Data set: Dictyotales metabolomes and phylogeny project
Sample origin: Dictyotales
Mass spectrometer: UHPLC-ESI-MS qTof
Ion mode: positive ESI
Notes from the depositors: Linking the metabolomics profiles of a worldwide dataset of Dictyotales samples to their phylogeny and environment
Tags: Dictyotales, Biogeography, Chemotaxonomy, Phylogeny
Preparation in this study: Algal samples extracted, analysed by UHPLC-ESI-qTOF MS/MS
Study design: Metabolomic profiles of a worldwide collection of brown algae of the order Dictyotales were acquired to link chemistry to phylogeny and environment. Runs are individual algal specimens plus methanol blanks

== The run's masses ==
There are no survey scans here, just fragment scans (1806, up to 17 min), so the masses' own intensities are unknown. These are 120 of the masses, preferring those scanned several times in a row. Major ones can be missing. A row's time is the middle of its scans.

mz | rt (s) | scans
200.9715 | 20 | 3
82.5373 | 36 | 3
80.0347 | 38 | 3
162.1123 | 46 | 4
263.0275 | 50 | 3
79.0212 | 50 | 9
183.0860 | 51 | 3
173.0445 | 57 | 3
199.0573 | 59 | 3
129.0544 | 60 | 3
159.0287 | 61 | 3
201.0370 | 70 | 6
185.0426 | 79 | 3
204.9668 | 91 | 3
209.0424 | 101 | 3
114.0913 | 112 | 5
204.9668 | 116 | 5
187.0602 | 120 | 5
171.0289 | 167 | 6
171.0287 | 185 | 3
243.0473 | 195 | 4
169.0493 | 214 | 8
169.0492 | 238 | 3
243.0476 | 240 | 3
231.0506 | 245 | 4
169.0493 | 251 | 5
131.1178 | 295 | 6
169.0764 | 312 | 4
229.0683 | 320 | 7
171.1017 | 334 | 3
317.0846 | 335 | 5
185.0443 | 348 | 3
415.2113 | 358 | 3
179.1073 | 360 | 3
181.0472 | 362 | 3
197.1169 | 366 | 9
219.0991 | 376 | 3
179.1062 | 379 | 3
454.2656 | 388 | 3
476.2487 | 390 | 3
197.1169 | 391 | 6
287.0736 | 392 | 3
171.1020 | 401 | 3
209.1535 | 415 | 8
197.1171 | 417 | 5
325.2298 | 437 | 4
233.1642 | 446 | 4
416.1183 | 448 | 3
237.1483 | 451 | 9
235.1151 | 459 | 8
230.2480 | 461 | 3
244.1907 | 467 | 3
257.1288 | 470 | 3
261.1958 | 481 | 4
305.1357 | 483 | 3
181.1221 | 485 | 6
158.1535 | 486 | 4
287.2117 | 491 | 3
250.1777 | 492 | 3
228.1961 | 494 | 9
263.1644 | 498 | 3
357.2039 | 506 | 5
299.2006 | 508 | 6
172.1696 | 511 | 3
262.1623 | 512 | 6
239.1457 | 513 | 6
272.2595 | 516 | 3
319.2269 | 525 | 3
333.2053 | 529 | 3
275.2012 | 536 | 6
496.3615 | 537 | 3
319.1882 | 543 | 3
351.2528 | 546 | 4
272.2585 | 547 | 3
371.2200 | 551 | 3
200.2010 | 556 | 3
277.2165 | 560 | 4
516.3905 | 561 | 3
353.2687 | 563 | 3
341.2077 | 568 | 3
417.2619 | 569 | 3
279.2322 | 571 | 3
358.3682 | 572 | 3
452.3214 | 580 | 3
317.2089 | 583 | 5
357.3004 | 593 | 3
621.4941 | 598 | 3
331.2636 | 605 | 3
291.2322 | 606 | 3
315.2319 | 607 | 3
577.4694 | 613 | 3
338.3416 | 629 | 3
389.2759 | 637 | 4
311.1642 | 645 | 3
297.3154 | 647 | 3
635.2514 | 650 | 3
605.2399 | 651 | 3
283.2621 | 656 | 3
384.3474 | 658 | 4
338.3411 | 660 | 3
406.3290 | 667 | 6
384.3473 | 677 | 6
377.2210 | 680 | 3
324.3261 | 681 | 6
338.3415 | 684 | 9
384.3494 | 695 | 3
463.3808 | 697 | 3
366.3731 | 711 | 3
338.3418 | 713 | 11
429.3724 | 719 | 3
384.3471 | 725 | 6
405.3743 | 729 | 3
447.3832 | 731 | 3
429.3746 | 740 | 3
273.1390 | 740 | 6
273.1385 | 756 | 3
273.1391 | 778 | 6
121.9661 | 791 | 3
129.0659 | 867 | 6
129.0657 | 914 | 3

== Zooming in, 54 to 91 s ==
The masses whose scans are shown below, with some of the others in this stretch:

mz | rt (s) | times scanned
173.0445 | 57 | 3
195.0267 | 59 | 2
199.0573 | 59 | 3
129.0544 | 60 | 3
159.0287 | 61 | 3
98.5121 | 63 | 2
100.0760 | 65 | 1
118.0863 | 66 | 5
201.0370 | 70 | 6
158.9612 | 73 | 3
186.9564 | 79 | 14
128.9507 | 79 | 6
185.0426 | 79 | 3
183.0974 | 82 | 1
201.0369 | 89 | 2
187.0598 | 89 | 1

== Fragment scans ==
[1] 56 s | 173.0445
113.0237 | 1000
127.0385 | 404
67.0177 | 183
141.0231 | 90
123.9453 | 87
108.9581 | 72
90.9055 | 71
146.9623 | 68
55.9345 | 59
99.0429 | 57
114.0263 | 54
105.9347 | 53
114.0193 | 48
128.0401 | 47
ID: Likely formula C7H8O5 ([M+H]+, ion C7H9O5+). Confidence 0.93.
Peak formulas, by exact mass: 67.0177 = C4H3O+; 113.0237 = C5H5O3+ loss of C2H4O2; 127.0385 = C6H7O3+ loss of CH2O2
Structure candidates for C7H8O5 [M+H]+, most likely first: 2-[(2S)-3-methoxy-5-oxo-2H-furan-2-yl]acetic acid, COC1=CC(=O)OC1CC(=O)O: 0.21; COC(=O)C1(O)OC(=O)C=C1C (in silico): 0.03; none of these: 0.76

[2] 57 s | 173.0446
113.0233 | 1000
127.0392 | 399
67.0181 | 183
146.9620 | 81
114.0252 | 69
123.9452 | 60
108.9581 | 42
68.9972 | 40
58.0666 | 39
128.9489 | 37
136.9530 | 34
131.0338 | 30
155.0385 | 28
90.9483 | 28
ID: Likely formula C7H8O5 ([M+H]+, ion C7H9O5+). Confidence 0.95.
Peak formulas, by exact mass: 67.0181 = C4H3O+; 68.9972 = C3HO2+; 113.0233 = C5H5O3+ loss of C2H4O2; 127.0392 = C6H7O3+ loss of CH2O2
Structure candidates for C7H8O5 [M+H]+, most likely first: 2-[(2S)-3-methoxy-5-oxo-2H-furan-2-yl]acetic acid, COC1=CC(=O)OC1CC(=O)O: 0.21; COC(=O)C1(O)OC(=O)C=C1C (in silico): 0.03; none of these: 0.76

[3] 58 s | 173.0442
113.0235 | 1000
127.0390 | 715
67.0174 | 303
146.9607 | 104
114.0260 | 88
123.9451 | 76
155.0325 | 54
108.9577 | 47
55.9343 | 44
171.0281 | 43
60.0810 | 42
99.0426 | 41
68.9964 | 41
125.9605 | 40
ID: Likely formula C7H8O5 ([M+H]+, ion C7H9O5+). Confidence 0.95.
Peak formulas, by exact mass: 67.0174 = C4H3O+; 68.9964 = C3HO2+; 113.0235 = C5H5O3+ loss of C2H4O2; 127.0390 = C6H7O3+ loss of CH2O2
Structure candidates for C7H8O5 [M+H]+, most likely first: 2-[(2S)-3-methoxy-5-oxo-2H-furan-2-yl]acetic acid, COC1=CC(=O)OC1CC(=O)O: 0.21; COC(=O)C1(O)OC(=O)C=C1C (in silico): 0.03; none of these: 0.76

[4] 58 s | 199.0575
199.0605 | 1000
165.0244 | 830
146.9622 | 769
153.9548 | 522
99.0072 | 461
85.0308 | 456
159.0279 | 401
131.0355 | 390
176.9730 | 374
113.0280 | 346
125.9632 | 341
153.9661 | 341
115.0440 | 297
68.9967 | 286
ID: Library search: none. No formula scored well.

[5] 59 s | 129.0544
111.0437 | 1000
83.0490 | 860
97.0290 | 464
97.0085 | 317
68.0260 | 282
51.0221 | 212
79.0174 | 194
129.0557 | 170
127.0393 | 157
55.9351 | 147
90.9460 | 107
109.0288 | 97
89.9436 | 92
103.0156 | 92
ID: Likely formula C6H8O3 ([M+H]+, ion C6H9O3+). Confidence 0.84.
Peak formulas, by exact mass: 51.0221 = C4H3+ loss of C2H6O3; 79.0174 = C5H3O+; 83.0490 = C5H7O+ loss of CH2O2; 97.0290 = C5H5O2+ loss of CH4O; 111.0437 = C6H7O2+ loss of H2O; 129.0557 = C6H9O3+ precursor

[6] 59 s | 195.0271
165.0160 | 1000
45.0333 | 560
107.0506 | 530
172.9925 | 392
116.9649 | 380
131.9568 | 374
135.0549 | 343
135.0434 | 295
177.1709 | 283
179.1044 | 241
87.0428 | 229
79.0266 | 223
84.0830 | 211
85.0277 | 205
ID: Comes out with scan 1, and together they fit one molecule, C7H8O5, as [M+H]+ there and [M+Na]+ here. From this scan alone: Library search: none. No formula scored well. Mass differences fit CH2O to 165.0160. Small ions: 85.0277 C4H5O2+, 45.0333 C2H5O+.

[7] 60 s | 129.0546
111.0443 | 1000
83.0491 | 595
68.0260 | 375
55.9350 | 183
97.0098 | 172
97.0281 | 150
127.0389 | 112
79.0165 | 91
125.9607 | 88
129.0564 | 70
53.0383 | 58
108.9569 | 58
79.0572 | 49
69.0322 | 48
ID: Likely formula C6H8O3 ([M+H]+, ion C6H9O3+). A better scan would help confirm this. Confidence 0.71.
Peak formulas, by exact mass: 53.0383 = C4H5+ loss of C2H4O3; 83.0491 = C5H7O+ loss of CH2O2; 97.0281 = C5H5O2+ loss of CH4O; 111.0443 = C6H7O2+ loss of H2O

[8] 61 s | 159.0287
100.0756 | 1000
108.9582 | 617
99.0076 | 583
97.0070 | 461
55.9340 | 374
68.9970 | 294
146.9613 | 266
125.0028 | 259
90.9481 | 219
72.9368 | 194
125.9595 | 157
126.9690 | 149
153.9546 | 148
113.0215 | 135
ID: Ion formula probably C6H7O5+. The call may need more than this one scan. Some main peaks are unassigned, so the spectrum may be mixed.

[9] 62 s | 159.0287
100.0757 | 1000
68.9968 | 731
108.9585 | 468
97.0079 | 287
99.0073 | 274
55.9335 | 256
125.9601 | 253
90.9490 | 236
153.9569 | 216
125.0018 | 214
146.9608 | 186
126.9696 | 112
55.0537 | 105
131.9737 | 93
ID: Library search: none. No formula scored well. Mass differences fit C2H4O2 to 99.0073. Small ions: 99.0073 C4H3O3+, 55.0537 C4H7+.

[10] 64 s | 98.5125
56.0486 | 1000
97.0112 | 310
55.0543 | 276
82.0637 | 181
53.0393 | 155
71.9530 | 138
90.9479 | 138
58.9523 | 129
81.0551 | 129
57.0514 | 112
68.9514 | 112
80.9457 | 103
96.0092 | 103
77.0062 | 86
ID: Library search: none. No formula scored well.

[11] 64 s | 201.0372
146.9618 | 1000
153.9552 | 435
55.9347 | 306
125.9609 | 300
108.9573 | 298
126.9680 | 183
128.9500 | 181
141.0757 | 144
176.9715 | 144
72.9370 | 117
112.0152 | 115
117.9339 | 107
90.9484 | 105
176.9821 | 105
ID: Reads as inorganic or metal-containing ion. Confidence 0.80.

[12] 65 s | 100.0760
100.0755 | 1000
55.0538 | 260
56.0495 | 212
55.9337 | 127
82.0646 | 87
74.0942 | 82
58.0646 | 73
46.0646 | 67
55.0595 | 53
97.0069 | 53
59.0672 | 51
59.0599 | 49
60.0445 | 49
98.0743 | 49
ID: Ion formula probably C5H10NO+. Confidence 0.86.
Peak formulas, by exact mass: 46.0646 = C2H8N+ loss of C3H2O; 55.0538 = C4H7+ loss of CH3NO; 56.0495 = C3H6N+ loss of C2H4O; 58.0646 = C3H8N+ loss of C2H2O; 60.0445 = C2H6NO+ loss of C3H4; 82.0646 = C5H8N+ loss of H2O; 100.0755 = C5H10NO+ precursor

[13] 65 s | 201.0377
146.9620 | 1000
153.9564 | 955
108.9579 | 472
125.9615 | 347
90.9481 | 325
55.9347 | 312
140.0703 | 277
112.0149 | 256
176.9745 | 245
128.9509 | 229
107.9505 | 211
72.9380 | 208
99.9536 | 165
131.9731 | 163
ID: Reads as inorganic or metal-containing ion. Confidence 0.80.

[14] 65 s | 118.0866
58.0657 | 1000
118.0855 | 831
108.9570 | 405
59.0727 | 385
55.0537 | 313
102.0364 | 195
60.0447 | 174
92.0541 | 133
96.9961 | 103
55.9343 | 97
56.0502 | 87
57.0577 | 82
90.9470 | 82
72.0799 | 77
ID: Ion formula C5H12NO2+; adduct and structure open. Confidence 0.98.
Peak formulas, by exact mass: 55.0537 = C4H7+ loss of CH5NO2; 56.0502 = C3H6N+ loss of C2H6O2; 58.0657 = C3H8N+ loss of C2H4O2; 60.0447 = C2H6NO+ loss of C3H6O; 72.0799 = C4H10N+ loss of CH2O2; 118.0855 = C5H12NO2+ precursor

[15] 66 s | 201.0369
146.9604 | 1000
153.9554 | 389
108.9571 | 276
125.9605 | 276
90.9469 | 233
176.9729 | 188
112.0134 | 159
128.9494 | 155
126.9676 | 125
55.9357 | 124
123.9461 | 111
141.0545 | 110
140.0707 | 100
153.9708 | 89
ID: Reads as inorganic or metal-containing ion. Confidence 0.80.

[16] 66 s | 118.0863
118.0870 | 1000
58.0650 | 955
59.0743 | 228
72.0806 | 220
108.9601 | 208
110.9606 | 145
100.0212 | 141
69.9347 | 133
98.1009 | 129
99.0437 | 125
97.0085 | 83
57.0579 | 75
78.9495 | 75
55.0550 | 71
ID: Ion formula C5H12NO2+; adduct and structure open. Confidence 1.00.
Peak formulas, by exact mass: 55.0550 = C4H7+ loss of CH5NO2; 58.0650 = C3H8N+ loss of C2H4O2; 72.0806 = C4H10N+ loss of CH2O2; 118.0870 = C5H12NO2+ precursor

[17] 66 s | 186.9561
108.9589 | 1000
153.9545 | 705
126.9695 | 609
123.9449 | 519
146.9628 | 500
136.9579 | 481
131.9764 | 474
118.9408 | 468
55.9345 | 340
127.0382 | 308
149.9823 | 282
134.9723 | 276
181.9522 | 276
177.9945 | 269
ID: Reads as inorganic or metal-containing ion. A better scan would help confirm this. Confidence 0.78.

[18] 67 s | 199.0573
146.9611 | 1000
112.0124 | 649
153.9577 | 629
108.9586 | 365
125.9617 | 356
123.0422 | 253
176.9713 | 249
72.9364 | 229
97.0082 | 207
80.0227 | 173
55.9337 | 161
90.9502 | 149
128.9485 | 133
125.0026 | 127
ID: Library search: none. No formula scored well.

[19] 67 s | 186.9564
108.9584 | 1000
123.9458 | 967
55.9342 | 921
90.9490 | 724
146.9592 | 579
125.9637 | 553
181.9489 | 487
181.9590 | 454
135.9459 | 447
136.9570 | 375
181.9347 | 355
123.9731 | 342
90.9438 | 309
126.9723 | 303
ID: Reads as inorganic or metal-containing ion. A better scan would help confirm this. Confidence 0.78.

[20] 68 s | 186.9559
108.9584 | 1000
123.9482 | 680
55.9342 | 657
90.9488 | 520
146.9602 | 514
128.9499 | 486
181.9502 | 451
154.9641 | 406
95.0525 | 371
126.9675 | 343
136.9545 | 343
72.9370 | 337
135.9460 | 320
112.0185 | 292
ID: Reads as inorganic or metal-containing ion. Confidence 0.80.

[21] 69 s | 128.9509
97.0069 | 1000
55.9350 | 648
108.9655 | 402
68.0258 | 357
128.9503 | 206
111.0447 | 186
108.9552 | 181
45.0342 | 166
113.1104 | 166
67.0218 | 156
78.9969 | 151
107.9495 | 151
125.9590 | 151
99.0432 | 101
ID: Ion formula probably C2H3Cl2O2+. A better scan would help confirm this. Some main peaks are unassigned, so the spectrum may be mixed.

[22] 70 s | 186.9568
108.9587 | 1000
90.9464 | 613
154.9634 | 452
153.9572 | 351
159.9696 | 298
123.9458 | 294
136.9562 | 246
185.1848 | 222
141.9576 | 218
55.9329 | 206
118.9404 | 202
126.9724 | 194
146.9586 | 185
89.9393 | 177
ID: Reads as inorganic or metal-containing ion. A better scan would help confirm this. Confidence 0.78.

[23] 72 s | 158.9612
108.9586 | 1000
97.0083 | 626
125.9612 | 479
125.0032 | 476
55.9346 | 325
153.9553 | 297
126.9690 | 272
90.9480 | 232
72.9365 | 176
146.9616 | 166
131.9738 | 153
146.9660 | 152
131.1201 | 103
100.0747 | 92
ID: Reads as inorganic or metal-containing ion. Confidence 0.80.

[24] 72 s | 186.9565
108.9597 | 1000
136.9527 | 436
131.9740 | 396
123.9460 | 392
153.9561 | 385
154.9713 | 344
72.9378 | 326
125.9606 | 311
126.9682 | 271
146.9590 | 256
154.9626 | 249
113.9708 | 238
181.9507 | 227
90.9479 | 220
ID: Reads as inorganic or metal-containing ion. Confidence 0.80.

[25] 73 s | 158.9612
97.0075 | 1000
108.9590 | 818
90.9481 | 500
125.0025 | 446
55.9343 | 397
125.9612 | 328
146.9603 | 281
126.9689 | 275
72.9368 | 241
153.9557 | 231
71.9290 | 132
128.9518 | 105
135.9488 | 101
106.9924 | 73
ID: Reads as inorganic or metal-containing ion. Confidence 0.80.

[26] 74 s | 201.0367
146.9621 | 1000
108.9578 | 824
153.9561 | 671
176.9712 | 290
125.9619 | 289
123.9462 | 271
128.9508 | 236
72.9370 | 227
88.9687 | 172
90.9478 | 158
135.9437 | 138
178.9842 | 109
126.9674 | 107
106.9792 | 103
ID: Reads as inorganic or metal-containing ion. Confidence 0.80.

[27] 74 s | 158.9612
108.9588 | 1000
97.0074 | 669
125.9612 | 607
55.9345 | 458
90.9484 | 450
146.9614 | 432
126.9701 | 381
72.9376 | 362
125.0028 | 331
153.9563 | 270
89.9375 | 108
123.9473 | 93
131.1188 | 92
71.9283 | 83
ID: Reads as inorganic or metal-containing ion. Confidence 0.80.

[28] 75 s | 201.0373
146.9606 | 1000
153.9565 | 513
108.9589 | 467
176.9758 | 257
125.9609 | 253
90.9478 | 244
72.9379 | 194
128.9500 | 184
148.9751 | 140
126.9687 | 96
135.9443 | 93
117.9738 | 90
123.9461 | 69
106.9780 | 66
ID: Reads as inorganic or metal-containing ion. Confidence 0.80.

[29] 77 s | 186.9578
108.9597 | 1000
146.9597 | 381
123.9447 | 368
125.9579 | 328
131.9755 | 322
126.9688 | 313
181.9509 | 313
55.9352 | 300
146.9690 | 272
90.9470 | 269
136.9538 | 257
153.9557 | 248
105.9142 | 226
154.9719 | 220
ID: Reads as inorganic or metal-containing ion. Confidence 0.80.

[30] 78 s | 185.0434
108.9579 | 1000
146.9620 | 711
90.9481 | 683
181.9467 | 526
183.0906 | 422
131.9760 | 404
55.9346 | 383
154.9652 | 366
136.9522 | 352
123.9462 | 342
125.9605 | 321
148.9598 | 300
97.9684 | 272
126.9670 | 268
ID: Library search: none. No formula scored well.

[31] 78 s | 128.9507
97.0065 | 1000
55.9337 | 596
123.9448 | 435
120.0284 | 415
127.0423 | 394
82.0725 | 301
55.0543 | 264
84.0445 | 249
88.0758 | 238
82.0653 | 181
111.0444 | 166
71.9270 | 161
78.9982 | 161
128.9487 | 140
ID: Ion formula probably C2H3Cl2O2+. A better scan would help confirm this. Some main peaks are unassigned, so the spectrum may be mixed.

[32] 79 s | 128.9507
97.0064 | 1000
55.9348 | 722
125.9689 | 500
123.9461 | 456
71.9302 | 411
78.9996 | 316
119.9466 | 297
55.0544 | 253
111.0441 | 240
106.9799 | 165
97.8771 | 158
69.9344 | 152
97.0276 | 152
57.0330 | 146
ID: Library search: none. No formula scored well.

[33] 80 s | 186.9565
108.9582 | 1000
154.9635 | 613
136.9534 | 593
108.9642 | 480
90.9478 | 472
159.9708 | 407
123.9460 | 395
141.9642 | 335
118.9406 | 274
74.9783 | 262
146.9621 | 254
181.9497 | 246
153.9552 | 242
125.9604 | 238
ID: Reads as inorganic or metal-containing ion. A better scan would help confirm this. Confidence 0.78.

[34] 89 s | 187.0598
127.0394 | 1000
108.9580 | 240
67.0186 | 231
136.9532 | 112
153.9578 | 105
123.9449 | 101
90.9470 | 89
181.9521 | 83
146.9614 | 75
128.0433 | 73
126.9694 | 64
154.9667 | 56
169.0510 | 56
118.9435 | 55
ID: Likely formula C8H10O5 ([M+H]+, ion C8H11O5+). Confidence 0.71.
Peak formulas, by exact mass: 67.0186 = C4H3O+; 127.0394 = C6H7O3+ loss of C2H4O2

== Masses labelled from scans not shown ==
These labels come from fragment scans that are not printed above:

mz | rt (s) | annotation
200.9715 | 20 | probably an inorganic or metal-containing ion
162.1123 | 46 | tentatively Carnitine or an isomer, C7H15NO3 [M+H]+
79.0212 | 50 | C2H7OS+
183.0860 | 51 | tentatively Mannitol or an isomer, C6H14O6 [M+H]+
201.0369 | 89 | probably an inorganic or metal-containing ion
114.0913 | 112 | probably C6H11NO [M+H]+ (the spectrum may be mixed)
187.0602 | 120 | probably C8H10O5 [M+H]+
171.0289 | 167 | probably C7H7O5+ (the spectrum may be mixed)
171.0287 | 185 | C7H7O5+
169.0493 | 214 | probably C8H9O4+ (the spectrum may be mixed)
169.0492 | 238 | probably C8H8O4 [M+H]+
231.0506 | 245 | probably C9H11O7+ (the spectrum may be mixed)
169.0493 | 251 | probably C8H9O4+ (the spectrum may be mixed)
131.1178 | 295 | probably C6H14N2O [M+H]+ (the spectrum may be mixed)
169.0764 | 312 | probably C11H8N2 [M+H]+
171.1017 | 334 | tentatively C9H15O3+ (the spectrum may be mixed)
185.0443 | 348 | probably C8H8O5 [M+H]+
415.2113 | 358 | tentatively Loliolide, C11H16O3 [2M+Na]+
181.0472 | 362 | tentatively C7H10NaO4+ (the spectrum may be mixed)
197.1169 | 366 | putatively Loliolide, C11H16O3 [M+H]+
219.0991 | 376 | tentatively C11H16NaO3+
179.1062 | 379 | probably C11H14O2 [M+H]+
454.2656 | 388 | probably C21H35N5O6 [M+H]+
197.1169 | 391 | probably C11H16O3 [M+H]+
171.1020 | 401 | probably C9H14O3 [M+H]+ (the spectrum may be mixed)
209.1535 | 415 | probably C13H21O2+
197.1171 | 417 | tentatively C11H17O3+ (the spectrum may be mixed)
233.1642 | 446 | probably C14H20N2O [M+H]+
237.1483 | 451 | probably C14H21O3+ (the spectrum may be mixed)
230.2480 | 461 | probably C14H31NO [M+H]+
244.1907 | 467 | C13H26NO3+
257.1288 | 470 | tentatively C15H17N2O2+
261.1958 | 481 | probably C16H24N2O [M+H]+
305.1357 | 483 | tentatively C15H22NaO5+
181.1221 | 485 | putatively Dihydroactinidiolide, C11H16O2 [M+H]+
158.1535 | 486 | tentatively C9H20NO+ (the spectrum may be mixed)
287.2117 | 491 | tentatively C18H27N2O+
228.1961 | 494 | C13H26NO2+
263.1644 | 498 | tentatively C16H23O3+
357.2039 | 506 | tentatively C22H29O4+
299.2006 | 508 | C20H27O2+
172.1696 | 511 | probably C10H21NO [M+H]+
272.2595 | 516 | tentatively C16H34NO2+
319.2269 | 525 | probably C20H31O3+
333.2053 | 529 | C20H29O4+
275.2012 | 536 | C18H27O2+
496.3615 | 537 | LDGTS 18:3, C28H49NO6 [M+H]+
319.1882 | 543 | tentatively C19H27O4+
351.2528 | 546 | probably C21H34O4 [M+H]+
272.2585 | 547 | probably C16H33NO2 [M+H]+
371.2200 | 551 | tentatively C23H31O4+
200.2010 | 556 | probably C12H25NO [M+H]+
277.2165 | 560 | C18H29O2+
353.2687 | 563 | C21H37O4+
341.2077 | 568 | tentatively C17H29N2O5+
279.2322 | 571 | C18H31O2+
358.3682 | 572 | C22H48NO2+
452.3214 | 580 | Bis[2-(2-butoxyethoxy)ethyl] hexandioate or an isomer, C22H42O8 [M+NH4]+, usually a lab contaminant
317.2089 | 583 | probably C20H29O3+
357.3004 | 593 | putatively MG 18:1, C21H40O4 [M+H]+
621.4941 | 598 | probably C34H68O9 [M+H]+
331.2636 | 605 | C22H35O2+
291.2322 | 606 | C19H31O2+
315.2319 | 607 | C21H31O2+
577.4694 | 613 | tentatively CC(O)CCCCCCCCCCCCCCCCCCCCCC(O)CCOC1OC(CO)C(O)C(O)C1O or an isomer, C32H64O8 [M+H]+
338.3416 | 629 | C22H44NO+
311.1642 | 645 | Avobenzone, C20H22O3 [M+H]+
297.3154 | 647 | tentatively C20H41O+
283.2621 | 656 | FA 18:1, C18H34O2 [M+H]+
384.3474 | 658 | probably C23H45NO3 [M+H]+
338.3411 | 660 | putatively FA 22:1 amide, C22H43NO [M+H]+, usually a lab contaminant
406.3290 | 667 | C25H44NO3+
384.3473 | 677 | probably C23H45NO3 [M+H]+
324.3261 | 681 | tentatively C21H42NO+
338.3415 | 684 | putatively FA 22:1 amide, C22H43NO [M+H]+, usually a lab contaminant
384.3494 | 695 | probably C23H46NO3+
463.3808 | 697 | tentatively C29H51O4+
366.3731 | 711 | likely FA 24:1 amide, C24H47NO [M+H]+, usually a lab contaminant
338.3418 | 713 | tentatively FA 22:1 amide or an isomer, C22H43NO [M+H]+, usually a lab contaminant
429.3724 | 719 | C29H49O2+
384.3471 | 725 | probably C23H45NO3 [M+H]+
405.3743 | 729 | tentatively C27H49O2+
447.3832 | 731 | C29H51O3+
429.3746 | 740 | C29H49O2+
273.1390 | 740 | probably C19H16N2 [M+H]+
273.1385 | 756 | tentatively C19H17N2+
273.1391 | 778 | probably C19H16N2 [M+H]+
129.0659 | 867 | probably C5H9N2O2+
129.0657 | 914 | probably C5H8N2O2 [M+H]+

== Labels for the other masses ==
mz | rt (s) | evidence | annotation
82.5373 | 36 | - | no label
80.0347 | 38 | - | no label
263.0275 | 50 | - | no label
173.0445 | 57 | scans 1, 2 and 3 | probably C7H8O5 [M+H]+
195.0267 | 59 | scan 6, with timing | probably [M+Na]+ of the molecule that gives 173.0445 (C7H8O5)
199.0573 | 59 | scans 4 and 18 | no label
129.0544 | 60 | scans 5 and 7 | probably C6H8O3 [M+H]+
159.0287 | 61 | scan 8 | tentatively C6H7O5+ (the spectrum may be mixed)
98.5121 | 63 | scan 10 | no label
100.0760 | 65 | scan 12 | tentatively C5H10NO+
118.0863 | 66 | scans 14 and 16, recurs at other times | C5H12NO2+ (perhaps background, or a peak's tail)
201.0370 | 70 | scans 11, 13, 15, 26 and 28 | probably an inorganic or metal-containing ion
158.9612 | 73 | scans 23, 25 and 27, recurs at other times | probably an inorganic or metal-containing ion (perhaps background, or a peak's tail)
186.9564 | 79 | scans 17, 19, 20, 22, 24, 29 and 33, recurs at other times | probably an inorganic or metal-containing ion (perhaps background, or a peak's tail)
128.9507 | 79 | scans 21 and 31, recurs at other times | tentatively C2H3Cl2O2+ (the spectrum may be mixed) (perhaps background, or a peak's tail)
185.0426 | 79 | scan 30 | no label
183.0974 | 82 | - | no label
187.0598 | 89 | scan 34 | probably C8H10O5 [M+H]+
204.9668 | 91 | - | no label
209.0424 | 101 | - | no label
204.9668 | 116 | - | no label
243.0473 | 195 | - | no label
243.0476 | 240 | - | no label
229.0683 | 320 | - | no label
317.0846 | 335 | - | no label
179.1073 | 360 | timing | probably [M+H-H2O]+ of the molecule that gives 415.2113 (tentatively Loliolide)
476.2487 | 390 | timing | probably [M+Na]+ of the molecule that gives 454.2656 (C21H35N5O6)
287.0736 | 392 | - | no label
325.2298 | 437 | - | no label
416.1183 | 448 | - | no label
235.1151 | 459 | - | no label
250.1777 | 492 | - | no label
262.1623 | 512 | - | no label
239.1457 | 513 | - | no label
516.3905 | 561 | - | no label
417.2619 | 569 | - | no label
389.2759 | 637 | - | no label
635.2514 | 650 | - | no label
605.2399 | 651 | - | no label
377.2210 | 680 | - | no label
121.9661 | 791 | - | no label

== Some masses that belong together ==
- At 57 s, 2 masses probably come from one molecule, C7H8O5: 173.0445 [M+H]+ and 195.0267 [M+Na]+.
- At 358 s, 2 masses probably come from one molecule, tentatively Loliolide (C11H16O3): 415.2113 [2M+Na]+ and 179.1073 [M+H-H2O]+.
- At 388 s, 2 masses probably come from one molecule, C21H35N5O6: 454.2656 [M+H]+ and 476.2487 [M+Na]+.